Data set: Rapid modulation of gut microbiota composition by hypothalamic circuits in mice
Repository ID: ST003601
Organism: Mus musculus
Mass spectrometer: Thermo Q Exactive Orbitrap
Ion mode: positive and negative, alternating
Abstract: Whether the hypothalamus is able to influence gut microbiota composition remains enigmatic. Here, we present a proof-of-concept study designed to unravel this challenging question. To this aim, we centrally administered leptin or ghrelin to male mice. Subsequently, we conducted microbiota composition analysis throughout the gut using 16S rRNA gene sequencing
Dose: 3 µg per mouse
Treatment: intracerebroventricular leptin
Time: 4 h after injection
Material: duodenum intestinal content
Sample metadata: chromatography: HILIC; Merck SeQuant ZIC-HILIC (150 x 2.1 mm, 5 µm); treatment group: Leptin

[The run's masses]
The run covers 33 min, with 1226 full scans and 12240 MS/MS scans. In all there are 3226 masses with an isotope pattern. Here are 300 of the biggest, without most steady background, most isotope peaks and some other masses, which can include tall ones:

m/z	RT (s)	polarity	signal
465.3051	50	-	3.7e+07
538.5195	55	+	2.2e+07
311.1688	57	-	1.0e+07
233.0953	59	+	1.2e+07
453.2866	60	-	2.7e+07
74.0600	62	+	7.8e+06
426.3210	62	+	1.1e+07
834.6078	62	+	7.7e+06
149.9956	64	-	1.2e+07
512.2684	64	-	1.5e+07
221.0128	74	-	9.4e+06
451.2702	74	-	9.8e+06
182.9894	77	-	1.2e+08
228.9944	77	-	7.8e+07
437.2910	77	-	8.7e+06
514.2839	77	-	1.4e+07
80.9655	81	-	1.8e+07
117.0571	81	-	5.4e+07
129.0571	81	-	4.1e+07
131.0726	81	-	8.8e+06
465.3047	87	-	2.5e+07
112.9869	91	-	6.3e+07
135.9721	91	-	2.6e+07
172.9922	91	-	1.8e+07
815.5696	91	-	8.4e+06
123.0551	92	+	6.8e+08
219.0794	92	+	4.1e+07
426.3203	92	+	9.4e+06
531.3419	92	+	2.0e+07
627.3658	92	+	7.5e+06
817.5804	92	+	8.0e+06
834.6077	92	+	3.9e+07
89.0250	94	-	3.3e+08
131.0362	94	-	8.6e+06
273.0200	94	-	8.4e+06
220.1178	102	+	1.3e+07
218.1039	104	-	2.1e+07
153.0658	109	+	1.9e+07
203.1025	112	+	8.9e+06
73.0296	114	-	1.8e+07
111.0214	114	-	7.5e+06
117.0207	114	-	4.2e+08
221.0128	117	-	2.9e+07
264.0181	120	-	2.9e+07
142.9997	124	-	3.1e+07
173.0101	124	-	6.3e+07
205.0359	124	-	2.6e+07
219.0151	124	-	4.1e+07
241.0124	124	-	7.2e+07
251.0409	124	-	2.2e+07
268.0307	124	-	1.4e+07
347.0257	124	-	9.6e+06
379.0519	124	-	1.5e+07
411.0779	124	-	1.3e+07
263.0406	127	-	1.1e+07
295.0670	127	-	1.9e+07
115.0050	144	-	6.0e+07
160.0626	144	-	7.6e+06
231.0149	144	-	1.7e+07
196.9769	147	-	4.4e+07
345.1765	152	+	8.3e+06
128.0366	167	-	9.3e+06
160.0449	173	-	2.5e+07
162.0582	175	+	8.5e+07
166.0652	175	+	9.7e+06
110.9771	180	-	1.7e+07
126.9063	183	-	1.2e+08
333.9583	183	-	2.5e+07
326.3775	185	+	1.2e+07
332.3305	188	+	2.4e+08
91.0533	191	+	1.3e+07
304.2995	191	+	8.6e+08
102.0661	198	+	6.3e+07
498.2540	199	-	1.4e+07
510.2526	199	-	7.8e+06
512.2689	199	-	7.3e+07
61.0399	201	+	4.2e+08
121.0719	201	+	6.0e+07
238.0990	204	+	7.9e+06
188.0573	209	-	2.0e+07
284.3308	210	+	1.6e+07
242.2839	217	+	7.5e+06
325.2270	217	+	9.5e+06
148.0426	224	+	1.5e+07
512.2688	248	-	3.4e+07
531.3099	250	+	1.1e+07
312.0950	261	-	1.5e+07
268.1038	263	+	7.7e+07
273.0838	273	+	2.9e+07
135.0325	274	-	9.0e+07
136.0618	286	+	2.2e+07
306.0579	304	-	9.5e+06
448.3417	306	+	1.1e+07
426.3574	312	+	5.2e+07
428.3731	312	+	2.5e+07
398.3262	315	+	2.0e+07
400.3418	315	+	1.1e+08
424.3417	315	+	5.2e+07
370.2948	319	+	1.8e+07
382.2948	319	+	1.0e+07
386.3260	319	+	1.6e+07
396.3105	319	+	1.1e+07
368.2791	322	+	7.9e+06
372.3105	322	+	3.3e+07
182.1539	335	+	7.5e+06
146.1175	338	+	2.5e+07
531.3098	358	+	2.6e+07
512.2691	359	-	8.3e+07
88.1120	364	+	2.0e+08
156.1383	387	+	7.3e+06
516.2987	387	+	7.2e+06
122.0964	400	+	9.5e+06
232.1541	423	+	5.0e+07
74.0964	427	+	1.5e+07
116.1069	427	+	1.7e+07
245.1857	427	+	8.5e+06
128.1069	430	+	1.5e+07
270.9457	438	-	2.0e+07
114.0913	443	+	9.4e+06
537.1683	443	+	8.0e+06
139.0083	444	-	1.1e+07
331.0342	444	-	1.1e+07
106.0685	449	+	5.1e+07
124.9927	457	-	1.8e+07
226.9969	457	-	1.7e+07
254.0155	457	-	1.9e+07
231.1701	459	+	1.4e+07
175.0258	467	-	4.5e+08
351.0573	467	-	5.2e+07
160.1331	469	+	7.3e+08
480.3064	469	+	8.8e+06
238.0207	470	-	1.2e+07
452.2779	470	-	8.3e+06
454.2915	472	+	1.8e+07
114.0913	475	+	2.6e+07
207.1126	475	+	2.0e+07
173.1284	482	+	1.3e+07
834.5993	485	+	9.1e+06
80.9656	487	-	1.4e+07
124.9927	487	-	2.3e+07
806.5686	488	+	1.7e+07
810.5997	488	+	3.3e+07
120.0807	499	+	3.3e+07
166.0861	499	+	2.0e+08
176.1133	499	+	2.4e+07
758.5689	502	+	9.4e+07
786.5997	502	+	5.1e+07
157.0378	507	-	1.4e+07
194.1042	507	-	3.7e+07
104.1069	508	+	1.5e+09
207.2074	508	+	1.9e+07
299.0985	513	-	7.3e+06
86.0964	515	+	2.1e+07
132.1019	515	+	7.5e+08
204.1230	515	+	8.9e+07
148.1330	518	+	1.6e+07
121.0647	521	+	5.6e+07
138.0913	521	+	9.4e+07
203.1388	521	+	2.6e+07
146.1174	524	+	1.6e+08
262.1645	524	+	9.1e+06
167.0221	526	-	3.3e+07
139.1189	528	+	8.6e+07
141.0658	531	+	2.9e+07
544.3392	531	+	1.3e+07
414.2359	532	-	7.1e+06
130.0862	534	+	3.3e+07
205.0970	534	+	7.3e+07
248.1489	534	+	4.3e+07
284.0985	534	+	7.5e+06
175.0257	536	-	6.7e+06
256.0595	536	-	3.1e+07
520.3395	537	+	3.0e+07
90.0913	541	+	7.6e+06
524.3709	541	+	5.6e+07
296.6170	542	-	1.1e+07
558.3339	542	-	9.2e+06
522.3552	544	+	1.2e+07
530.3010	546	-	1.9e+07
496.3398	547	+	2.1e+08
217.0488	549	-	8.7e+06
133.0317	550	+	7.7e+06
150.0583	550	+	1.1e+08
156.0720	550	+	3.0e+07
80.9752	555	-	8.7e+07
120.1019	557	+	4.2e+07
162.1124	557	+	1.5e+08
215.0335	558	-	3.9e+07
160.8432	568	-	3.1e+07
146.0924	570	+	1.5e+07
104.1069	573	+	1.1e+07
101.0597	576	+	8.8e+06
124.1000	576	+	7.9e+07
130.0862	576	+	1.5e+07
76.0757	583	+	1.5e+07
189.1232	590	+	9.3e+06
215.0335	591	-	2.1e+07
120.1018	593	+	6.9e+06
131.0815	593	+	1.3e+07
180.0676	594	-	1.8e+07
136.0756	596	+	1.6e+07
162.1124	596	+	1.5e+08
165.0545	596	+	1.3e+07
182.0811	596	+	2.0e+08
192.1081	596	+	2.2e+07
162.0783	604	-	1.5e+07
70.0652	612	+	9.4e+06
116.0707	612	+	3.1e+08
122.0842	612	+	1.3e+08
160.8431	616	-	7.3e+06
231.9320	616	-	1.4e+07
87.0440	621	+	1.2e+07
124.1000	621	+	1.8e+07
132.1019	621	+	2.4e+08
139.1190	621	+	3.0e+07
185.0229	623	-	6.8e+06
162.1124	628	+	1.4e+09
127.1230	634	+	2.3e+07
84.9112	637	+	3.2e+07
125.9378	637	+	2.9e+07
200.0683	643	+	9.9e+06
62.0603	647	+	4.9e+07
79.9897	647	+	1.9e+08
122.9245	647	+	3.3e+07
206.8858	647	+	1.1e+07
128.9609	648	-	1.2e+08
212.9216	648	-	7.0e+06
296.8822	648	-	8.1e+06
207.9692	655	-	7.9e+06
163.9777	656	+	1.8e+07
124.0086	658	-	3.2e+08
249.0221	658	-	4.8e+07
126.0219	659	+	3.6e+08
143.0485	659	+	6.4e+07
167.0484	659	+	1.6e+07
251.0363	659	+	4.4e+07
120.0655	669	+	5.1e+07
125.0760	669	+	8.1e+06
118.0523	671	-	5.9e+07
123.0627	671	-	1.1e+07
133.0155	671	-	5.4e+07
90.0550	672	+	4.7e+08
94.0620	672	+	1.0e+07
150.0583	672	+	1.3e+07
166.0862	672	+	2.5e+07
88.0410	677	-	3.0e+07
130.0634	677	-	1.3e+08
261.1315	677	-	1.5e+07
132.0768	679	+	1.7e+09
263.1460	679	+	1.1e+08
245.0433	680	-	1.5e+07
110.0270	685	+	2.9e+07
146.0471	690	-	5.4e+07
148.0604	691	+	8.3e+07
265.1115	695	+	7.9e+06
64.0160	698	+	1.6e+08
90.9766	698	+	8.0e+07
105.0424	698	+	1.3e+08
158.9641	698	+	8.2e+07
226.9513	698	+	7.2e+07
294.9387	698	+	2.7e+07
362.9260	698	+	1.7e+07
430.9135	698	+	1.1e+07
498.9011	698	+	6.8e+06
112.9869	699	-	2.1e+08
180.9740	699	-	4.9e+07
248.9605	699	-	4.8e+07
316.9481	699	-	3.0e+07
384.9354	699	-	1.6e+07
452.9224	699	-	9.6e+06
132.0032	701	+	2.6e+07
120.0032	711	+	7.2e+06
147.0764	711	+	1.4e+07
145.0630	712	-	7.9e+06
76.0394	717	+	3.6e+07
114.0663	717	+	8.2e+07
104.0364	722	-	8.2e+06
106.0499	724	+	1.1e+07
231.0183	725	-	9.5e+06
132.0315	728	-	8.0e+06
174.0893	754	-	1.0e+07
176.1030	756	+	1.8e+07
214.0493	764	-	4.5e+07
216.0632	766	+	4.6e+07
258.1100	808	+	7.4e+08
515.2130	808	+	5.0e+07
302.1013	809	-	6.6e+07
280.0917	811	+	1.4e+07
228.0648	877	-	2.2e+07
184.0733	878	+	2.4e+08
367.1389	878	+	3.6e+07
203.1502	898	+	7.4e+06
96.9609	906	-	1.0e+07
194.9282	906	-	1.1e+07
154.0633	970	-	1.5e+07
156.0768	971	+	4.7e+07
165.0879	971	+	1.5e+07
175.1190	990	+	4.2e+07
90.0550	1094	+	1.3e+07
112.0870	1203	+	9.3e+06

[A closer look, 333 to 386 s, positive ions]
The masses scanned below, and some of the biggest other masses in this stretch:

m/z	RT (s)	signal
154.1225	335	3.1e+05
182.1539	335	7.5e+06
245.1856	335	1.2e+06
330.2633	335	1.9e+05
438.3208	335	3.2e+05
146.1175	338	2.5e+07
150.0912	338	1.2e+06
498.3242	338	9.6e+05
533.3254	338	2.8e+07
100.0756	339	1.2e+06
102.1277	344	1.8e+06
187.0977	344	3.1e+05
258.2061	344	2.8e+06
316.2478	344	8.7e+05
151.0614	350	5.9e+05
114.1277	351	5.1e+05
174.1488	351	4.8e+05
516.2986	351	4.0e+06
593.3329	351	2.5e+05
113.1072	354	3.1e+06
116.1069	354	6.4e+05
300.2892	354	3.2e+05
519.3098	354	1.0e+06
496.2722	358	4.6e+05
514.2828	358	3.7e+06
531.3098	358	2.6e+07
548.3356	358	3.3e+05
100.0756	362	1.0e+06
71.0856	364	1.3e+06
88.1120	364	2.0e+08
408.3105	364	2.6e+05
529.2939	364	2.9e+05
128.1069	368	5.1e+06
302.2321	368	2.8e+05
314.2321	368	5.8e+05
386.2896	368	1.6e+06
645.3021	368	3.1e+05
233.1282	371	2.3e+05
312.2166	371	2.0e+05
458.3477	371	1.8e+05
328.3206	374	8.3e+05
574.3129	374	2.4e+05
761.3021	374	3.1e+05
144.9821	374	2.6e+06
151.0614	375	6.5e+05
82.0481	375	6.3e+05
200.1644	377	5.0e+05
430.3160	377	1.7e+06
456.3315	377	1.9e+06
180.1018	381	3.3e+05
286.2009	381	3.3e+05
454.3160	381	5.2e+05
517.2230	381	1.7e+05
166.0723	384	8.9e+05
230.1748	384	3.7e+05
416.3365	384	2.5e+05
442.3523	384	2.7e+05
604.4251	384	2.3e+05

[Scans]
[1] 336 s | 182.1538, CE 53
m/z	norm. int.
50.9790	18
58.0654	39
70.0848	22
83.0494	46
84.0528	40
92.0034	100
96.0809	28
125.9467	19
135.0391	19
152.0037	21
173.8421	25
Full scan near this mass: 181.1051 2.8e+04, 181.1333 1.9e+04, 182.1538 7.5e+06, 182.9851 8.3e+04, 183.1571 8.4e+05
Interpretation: Composition C11H20NO+; not identified further. Some main peaks are unassigned, so the spectrum may be mixed.

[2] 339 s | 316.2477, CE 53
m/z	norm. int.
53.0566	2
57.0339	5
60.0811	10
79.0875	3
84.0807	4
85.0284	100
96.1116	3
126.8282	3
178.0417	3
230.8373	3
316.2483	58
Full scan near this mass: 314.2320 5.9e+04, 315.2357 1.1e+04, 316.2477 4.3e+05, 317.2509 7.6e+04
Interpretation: Composition C17H34NO4+; not identified further. Class: Fatty Acyls.
Fragment ions: 57.0339 C3H5O+; 60.0811 C3H10N+; 84.0807 C5H10N+; 85.0284 C4H5O2+; 316.2483 C17H34NO4+ precursor

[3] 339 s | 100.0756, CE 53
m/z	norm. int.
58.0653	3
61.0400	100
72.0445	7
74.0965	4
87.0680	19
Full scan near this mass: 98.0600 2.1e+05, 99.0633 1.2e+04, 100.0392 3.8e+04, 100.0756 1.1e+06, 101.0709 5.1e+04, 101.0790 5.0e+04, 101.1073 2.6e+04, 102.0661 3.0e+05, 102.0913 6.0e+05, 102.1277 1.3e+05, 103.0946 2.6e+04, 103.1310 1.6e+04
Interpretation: Composition C5H10NO+; not identified further. Some main peaks are unassigned, so the spectrum may be mixed.

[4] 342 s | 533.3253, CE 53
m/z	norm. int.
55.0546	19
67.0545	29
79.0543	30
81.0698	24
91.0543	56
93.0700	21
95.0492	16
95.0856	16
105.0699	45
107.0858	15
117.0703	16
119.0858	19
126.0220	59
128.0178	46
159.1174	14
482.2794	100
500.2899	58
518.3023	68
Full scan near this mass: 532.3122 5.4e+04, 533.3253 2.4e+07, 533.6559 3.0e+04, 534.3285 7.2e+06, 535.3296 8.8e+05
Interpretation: Tentative composition C26H49N2O7S+.
Fragment ions: 55.0546 C4H7+; 67.0545 C5H7+; 79.0543 C6H7+; 81.0698 C6H9+; 91.0543 C7H7+; 93.0700 C7H9+; 95.0492 C6H7O+; 95.0856 C7H11+; 105.0699 C8H9+; 107.0858 C8H11+; 117.0703 C9H9+; 119.0858 C9H11+; 126.0220 C2H8NO3S+; 159.1174 C12H15+; 518.3023 C25H46N2O7S+•

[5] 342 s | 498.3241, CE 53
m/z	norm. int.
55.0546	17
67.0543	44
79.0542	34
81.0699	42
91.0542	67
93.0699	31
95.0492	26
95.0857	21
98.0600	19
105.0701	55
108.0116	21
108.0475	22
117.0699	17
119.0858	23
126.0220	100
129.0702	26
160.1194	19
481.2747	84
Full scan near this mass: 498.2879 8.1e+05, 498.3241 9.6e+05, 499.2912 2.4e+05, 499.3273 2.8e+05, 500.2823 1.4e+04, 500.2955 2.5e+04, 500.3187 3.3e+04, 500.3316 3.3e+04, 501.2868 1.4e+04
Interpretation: Small ions: 129.0702 C10H9+, 119.0858 C9H11+, 117.0699 C9H9+, 105.0701 C8H9+, 98.0600 C5H8NO+, 95.0857 C7H11+, 95.0492 C6H7O+, 93.0699 C7H9+, 91.0542 C7H7+, 81.0699 C6H9+, 79.0542 C6H7+, 67.0543 C5H7+, 55.0546 C4H7+. Possible markers: 91.0542 (benzyl or tropylium).

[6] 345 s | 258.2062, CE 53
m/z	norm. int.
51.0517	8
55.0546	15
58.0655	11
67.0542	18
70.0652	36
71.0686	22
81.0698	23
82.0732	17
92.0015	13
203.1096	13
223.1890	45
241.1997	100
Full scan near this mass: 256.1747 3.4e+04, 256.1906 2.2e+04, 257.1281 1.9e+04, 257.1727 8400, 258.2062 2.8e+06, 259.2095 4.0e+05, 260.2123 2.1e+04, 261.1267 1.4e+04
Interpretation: Composition C14H28NO3+; not identified further. A better scan would help confirm this. Some main peaks are unassigned, so the spectrum may be mixed.

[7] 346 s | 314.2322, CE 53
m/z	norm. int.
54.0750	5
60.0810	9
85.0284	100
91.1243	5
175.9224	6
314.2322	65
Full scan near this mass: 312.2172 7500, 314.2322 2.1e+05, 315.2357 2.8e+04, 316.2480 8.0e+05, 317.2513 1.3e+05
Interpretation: Tentative composition C17H32NO4+. Class: Fatty Acyls.
Fragment ions: 60.0810 C3H10N+; 85.0284 C4H5O2+; 314.2322 C17H32NO4+ precursor

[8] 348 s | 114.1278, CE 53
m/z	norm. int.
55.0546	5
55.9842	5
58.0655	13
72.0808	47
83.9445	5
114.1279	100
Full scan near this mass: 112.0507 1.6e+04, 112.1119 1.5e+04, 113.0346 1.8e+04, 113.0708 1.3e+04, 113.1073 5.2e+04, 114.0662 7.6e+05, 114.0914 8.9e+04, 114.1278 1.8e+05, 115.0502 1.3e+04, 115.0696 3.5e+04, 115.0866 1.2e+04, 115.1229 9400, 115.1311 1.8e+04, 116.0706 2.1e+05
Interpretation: Composition C7H16N+; not identified further. Class: Organonitrogen compounds.
Fragment ions: 55.0546 C4H7+ loss of C3H9N; 58.0655 C3H8N+ loss of C4H8; 72.0808 C4H10N+ loss of C3H6; 114.1279 C7H16N+ precursor
Structure candidates for C7H15N [M+H]+, most likely first: 2-methyl-N-propan-2-ylprop-2-en-1-amine, C=C(C)CNC(C)C: 0.11; N-ethyl-N-methylbut-3-en-1-amine, C=CCCN(C)CC: 0.06; something else: 0.83

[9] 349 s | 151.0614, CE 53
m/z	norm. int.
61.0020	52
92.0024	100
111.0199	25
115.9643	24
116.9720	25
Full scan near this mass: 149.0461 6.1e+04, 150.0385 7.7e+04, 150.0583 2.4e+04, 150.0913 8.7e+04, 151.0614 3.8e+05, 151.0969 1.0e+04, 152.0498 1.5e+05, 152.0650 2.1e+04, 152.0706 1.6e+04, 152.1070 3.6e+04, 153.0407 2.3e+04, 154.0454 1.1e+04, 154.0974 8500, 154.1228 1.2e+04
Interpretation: Tentative composition C6H7N4O+. Some main peaks are unassigned, so the spectrum may be mixed.

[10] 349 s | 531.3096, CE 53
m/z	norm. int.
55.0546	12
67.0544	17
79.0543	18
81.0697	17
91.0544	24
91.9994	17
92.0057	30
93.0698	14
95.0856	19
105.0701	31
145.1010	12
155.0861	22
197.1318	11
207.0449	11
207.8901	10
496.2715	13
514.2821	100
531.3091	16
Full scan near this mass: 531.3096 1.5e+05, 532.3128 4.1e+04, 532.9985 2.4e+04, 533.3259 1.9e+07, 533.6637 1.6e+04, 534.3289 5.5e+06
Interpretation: Tentative composition C26H47N2O7S+. This ion alone may not settle the call.
Fragment ions: 55.0546 C4H7+; 67.0544 C5H7+; 79.0543 C6H7+; 81.0697 C6H9+; 91.0544 C7H7+; 93.0698 C7H9+; 95.0856 C7H11+; 105.0701 C8H9+; 145.1010 C11H13+; 155.0861 C12H11+; 197.1318 C15H17+; 531.3091 C26H47N2O7S+ precursor

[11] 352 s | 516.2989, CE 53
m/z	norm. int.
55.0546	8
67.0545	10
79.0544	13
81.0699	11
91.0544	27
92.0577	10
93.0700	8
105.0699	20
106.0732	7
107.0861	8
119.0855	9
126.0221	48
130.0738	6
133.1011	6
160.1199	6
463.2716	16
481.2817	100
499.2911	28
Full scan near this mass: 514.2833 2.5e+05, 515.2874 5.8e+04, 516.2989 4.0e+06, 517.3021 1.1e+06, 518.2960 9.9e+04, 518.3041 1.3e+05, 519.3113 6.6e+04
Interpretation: Composition C26H46NO7S+; not identified further. Class: Steroids and steroid derivatives.
Fragment ions: 55.0546 C4H7+; 67.0545 C5H7+; 79.0544 C6H7+; 81.0699 C6H9+; 91.0544 C7H7+; 93.0700 C7H9+; 105.0699 C8H9+; 107.0861 C8H11+; 119.0855 C9H11+; 126.0221 C2H8NO3S+; 133.1011 C10H13+; 463.2716 C23H43O7S+ loss of C3H3N

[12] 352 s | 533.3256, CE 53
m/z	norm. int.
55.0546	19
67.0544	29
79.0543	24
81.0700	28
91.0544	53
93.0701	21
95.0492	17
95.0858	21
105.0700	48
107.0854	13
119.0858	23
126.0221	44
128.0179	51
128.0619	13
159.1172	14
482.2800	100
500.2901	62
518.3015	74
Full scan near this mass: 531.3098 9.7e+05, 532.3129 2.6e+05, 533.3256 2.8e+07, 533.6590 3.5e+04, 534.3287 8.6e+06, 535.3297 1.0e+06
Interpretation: [M+NH4]+ of C26H45NO7S; a weak lead is Taurocholic acid, CC(CCC(=O)NCCS(=O)(=O)O)C1CCC2C3C(O)CC4CC(O)CCC4(C)C3CC(O)C12C or something close to it.
Fragment ions: 55.0546 C4H7+; 67.0544 C5H7+; 79.0543 C6H7+; 81.0700 C6H9+; 91.0544 C7H7+; 93.0701 C7H9+; 95.0492 C6H7O+; 95.0858 C7H11+; 105.0700 C8H9+; 107.0854 C8H11+; 119.0858 C9H11+; 126.0221 C2H8NO3S+; 128.0619 C10H8+•; 159.1172 C12H15+; 482.2800 C25H42N2O5S+•; 518.3015 C25H46N2O7S+•

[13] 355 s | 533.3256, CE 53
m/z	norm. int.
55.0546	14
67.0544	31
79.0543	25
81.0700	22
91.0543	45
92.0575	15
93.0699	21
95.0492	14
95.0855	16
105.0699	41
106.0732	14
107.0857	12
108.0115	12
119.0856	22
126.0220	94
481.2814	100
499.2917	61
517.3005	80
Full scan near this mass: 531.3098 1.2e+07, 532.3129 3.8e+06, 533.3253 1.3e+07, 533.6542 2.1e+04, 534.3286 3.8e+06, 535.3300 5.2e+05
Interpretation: Tentative composition C26H49N2O7S+.
Fragment ions: 55.0546 C4H7+; 67.0544 C5H7+; 79.0543 C6H7+; 81.0700 C6H9+; 91.0543 C7H7+; 93.0699 C7H9+; 95.0492 C6H7O+; 95.0855 C7H11+; 105.0699 C8H9+; 107.0857 C8H11+; 108.0115 C2H6NO2S+; 119.0856 C9H11+; 126.0220 C2H8NO3S+

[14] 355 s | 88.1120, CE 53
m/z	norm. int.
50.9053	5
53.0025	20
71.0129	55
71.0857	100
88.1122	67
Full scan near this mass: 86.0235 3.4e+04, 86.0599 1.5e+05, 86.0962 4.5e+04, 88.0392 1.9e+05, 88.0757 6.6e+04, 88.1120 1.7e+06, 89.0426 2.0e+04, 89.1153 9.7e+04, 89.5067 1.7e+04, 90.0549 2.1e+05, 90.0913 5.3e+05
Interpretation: Composition C5H14N+; not identified further. Class: Organonitrogen compounds. A better scan would help confirm this.
Fragment ions: 71.0857 C5H11+ loss of NH3; 88.1122 C5H14N+ precursor

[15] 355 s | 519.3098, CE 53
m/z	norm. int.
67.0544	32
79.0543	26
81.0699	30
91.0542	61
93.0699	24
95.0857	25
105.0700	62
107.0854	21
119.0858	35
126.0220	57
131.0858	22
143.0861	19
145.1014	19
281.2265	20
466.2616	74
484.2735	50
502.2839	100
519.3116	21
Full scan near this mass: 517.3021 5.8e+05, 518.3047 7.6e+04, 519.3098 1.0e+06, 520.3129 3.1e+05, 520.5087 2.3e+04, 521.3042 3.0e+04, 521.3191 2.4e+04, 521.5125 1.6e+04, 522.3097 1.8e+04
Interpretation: C25H47N2O7S+; most likely C25H43NO7S as [M+NH4]+. No structure assigned.
Fragment ions: 67.0544 C5H7+; 79.0543 C6H7+; 81.0699 C6H9+; 91.0542 C7H7+; 93.0699 C7H9+; 95.0857 C7H11+; 105.0700 C8H9+; 107.0854 C8H11+; 119.0858 C9H11+; 126.0220 C2H8NO3S+; 131.0858 C10H11+; 143.0861 C11H11+; 145.1014 C11H13+; 281.2265 C21H29+; 466.2616 C25H40NO5S+ loss of 2 H2O + NH3; 484.2735 C25H42NO6S+ loss of H2O + NH3; 502.2839 C25H44NO7S+ loss of NH3; 519.3116 C25H47N2O7S+ precursor

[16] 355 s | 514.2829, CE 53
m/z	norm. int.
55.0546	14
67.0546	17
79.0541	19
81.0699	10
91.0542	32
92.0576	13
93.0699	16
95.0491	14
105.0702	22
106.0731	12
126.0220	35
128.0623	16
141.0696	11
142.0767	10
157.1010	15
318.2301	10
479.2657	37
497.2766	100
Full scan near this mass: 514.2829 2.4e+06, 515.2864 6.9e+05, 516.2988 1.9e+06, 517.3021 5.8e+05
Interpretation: Elutes with scan 10, and the two masses fit one molecule, C26H46N2O7S, as [M+H]+ there and [M+H-NH3]+ here. The ion is then C26H44NO7S+.
Fragment ions: 55.0546 C4H7+; 67.0546 C5H7+; 79.0541 C6H7+; 81.0699 C6H9+; 91.0542 C7H7+; 93.0699 C7H9+; 95.0491 C6H7O+; 105.0702 C8H9+; 126.0220 C2H8NO3S+; 128.0623 C10H8+•; 141.0696 C11H9+; 157.1010 C12H13+

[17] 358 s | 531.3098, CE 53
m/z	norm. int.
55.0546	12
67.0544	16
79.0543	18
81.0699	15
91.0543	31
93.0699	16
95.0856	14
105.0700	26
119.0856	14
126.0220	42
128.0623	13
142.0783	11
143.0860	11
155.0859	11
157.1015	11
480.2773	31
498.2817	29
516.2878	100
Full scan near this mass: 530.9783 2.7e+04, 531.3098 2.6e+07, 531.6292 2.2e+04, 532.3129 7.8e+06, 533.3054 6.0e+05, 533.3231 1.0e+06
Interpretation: Tentative composition C26H47N2O7S+. This ion alone may not settle the call.
Fragment ions: 55.0546 C4H7+; 67.0544 C5H7+; 79.0543 C6H7+; 81.0699 C6H9+; 91.0543 C7H7+; 93.0699 C7H9+; 95.0856 C7H11+; 105.0700 C8H9+; 119.0856 C9H11+; 126.0220 C2H8NO3S+; 128.0623 C10H8+•; 142.0783 C11H10+•; 143.0860 C11H11+; 155.0859 C12H11+; 157.1015 C12H13+; 516.2878 C25H44N2O7S+•

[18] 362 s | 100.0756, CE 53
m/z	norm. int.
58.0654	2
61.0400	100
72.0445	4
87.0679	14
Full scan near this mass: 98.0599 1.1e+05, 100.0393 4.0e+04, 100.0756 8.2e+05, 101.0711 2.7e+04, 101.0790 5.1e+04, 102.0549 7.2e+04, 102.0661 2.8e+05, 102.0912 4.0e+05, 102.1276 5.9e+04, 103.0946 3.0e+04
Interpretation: Composition C5H10NO+; not identified further. Some main peaks are unassigned, so the spectrum may be mixed.

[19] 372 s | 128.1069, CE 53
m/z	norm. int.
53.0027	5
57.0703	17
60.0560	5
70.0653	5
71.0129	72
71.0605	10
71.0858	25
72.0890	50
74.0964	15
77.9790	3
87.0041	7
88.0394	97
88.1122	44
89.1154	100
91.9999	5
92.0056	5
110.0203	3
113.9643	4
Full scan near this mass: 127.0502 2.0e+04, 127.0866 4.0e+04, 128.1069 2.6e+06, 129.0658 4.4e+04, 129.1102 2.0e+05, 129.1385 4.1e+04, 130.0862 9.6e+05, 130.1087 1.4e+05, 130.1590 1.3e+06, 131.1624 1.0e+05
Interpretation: Tentative composition C7H14NO+. Some main peaks are unassigned, so the spectrum may be mixed.

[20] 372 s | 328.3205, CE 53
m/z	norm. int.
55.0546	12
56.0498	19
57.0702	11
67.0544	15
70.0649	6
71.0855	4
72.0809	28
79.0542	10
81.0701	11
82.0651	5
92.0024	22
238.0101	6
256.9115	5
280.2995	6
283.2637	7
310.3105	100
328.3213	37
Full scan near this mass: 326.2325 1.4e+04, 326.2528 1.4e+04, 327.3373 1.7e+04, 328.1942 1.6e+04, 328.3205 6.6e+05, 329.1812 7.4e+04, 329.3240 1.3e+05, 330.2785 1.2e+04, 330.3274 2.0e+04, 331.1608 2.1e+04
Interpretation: C20H42NO2+; most likely C20H41NO2 as [M+H]+. No structure assigned. Class: Fatty Acyls. A better scan would help confirm this.
Fragment ions: 55.0546 C4H7+; 56.0498 C3H6N+; 57.0702 C4H9+; 67.0544 C5H7+; 70.0649 C4H8N+; 71.0855 C5H11+; 72.0809 C4H10N+; 79.0542 C6H7+; 81.0701 C6H9+; 82.0651 C5H8N+; 280.2995 C19H38N+ loss of CH4O2; 283.2637 C18H35O2+ loss of C2H7N; 310.3105 C20H40NO+ loss of H2O; 328.3213 C20H42NO2+ precursor
Structure candidates for C20H41NO2 [M+H]+, most likely first: 2-(dimethylamino)ethyl hexadecanoate, CCCCCCCCCCCCCCCC(=O)OCCN(C)C: 0.15; 1-(dimethylamino)ethyl hexadecanoate, CCCCCCCCCCCCCCCC(=O)OC(C)N(C)C: 0.08; something else: 0.77

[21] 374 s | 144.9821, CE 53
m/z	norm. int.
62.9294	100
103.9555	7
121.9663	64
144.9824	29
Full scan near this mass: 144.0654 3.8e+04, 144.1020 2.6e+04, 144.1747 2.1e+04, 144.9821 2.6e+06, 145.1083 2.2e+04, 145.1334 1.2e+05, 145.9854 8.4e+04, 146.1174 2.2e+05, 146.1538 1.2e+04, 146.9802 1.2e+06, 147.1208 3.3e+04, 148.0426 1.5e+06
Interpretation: Likely inorganic or metal-containing ion.

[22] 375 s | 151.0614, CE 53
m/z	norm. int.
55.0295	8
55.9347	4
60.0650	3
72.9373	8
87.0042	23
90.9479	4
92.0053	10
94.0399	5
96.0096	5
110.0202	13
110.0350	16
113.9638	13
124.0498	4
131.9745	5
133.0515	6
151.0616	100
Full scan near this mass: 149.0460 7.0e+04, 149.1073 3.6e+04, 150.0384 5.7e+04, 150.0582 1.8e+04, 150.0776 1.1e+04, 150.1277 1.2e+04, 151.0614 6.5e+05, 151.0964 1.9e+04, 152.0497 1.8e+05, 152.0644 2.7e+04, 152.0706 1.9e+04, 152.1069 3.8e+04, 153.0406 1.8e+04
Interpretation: Composition C6H7N4O+; not identified further. A better scan would help confirm this.

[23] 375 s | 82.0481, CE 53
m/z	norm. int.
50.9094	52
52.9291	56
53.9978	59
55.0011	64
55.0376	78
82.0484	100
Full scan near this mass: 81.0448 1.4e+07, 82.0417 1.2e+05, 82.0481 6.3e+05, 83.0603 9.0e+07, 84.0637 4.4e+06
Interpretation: Composition C4H5N2+; not identified further. The selected precursor is its M+1 isotope peak.

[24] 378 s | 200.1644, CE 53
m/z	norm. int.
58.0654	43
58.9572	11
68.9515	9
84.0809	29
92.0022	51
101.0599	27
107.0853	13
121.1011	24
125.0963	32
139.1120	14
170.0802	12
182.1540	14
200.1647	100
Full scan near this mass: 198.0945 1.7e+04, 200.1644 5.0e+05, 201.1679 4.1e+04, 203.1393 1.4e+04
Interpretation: Tentative composition C11H22NO2+.
Fragment ions: 58.0654 C3H8N+ loss of C8H14O2; 84.0809 C5H10N+ loss of C6H12O2; 101.0599 C5H9O2+ loss of C6H13N; 107.0853 C8H11+; 121.1011 C9H13+; 125.0963 C8H13O+ loss of C3H9NO; 139.1120 C9H15O+ loss of C2H7NO; 182.1540 C11H20NO+ loss of H2O; 200.1647 C11H22NO2+ precursor

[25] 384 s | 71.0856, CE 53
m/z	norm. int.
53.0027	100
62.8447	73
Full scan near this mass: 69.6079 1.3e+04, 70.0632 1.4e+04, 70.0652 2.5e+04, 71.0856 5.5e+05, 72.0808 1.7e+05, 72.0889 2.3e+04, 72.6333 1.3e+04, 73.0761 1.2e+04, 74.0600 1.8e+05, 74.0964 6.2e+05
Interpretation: This mass peaks at the same time as that of scan 14, whose fragments include this mass, so it may be a piece broken off in the ion source. Going by this scan only: Composition C5H11+; not identified further. This ion alone may not settle the call. Some main peaks are unassigned, so the spectrum may be mixed.

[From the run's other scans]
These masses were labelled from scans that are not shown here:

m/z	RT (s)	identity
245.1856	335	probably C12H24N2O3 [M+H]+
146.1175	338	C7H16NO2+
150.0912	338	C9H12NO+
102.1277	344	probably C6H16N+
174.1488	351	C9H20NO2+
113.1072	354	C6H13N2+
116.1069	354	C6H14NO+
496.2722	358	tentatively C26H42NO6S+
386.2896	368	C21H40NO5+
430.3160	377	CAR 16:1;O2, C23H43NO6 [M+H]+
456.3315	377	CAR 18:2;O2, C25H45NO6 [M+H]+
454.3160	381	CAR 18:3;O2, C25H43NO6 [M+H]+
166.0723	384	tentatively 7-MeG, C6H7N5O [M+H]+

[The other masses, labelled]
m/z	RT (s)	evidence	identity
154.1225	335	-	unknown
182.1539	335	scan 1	probably C11H20NO+ (the spectrum may be mixed)
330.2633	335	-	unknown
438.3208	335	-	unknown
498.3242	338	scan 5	unknown
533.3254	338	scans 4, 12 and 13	tentatively Taurocholic acid or an isomer, C26H45NO7S [M+NH4]+
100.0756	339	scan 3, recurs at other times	probably C5H10NO+ (the spectrum may be mixed) (perhaps background, or a peak's tail)
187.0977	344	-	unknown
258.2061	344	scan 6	probably C14H28NO3+ (the spectrum may be mixed)
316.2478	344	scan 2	C17H34NO4+
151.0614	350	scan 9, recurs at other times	tentatively C6H7N4O+ (the spectrum may be mixed) (perhaps background, or a peak's tail)
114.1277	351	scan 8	C7H16N+
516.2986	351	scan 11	C26H46NO7S+
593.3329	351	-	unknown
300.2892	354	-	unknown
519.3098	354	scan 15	probably C25H43NO7S [M+NH4]+
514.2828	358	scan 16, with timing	probably [M+H-NH3]+ of the molecule that gives 531.3098 (tentatively C26H46N2O7S)
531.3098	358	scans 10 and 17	tentatively C26H47N2O7S+, which with 548.3356 and 514.2828 fits [M+H]+ of C26H46N2O7S
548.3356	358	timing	probably [M+NH4]+ of the molecule that gives 531.3098 (tentatively C26H46N2O7S)
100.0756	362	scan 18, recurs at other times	probably C5H10NO+ (the spectrum may be mixed) (perhaps background, or a peak's tail)
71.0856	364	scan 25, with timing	C5H11+, probably an in-source fragment of the molecule that gives 88.1120 (C5H14N+)
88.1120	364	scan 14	probably C5H14N+
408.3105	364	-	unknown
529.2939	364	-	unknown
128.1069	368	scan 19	tentatively C7H14NO+ (the spectrum may be mixed)
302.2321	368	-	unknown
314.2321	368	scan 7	tentatively C17H32NO4+
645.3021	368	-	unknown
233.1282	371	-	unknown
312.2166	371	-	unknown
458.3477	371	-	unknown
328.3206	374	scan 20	probably C20H41NO2 [M+H]+
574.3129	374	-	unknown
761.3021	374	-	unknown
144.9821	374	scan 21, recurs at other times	probably an inorganic or metal-containing ion (perhaps background, or a peak's tail)
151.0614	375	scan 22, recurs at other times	probably C6H7N4O+ (perhaps background, or a peak's tail)
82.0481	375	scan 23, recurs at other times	perhaps an isotope peak of C4H5N2+ (perhaps background, or a peak's tail)
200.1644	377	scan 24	tentatively C11H22NO2+
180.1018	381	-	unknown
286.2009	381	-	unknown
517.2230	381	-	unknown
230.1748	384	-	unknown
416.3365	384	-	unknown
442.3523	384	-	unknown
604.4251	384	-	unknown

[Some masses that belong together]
- At 358 s, 3 masses probably come from one molecule, C26H46N2O7S: 531.3098 [M+H]+, 548.3356 [M+NH4]+ and 514.2828 [M+H-NH3]+.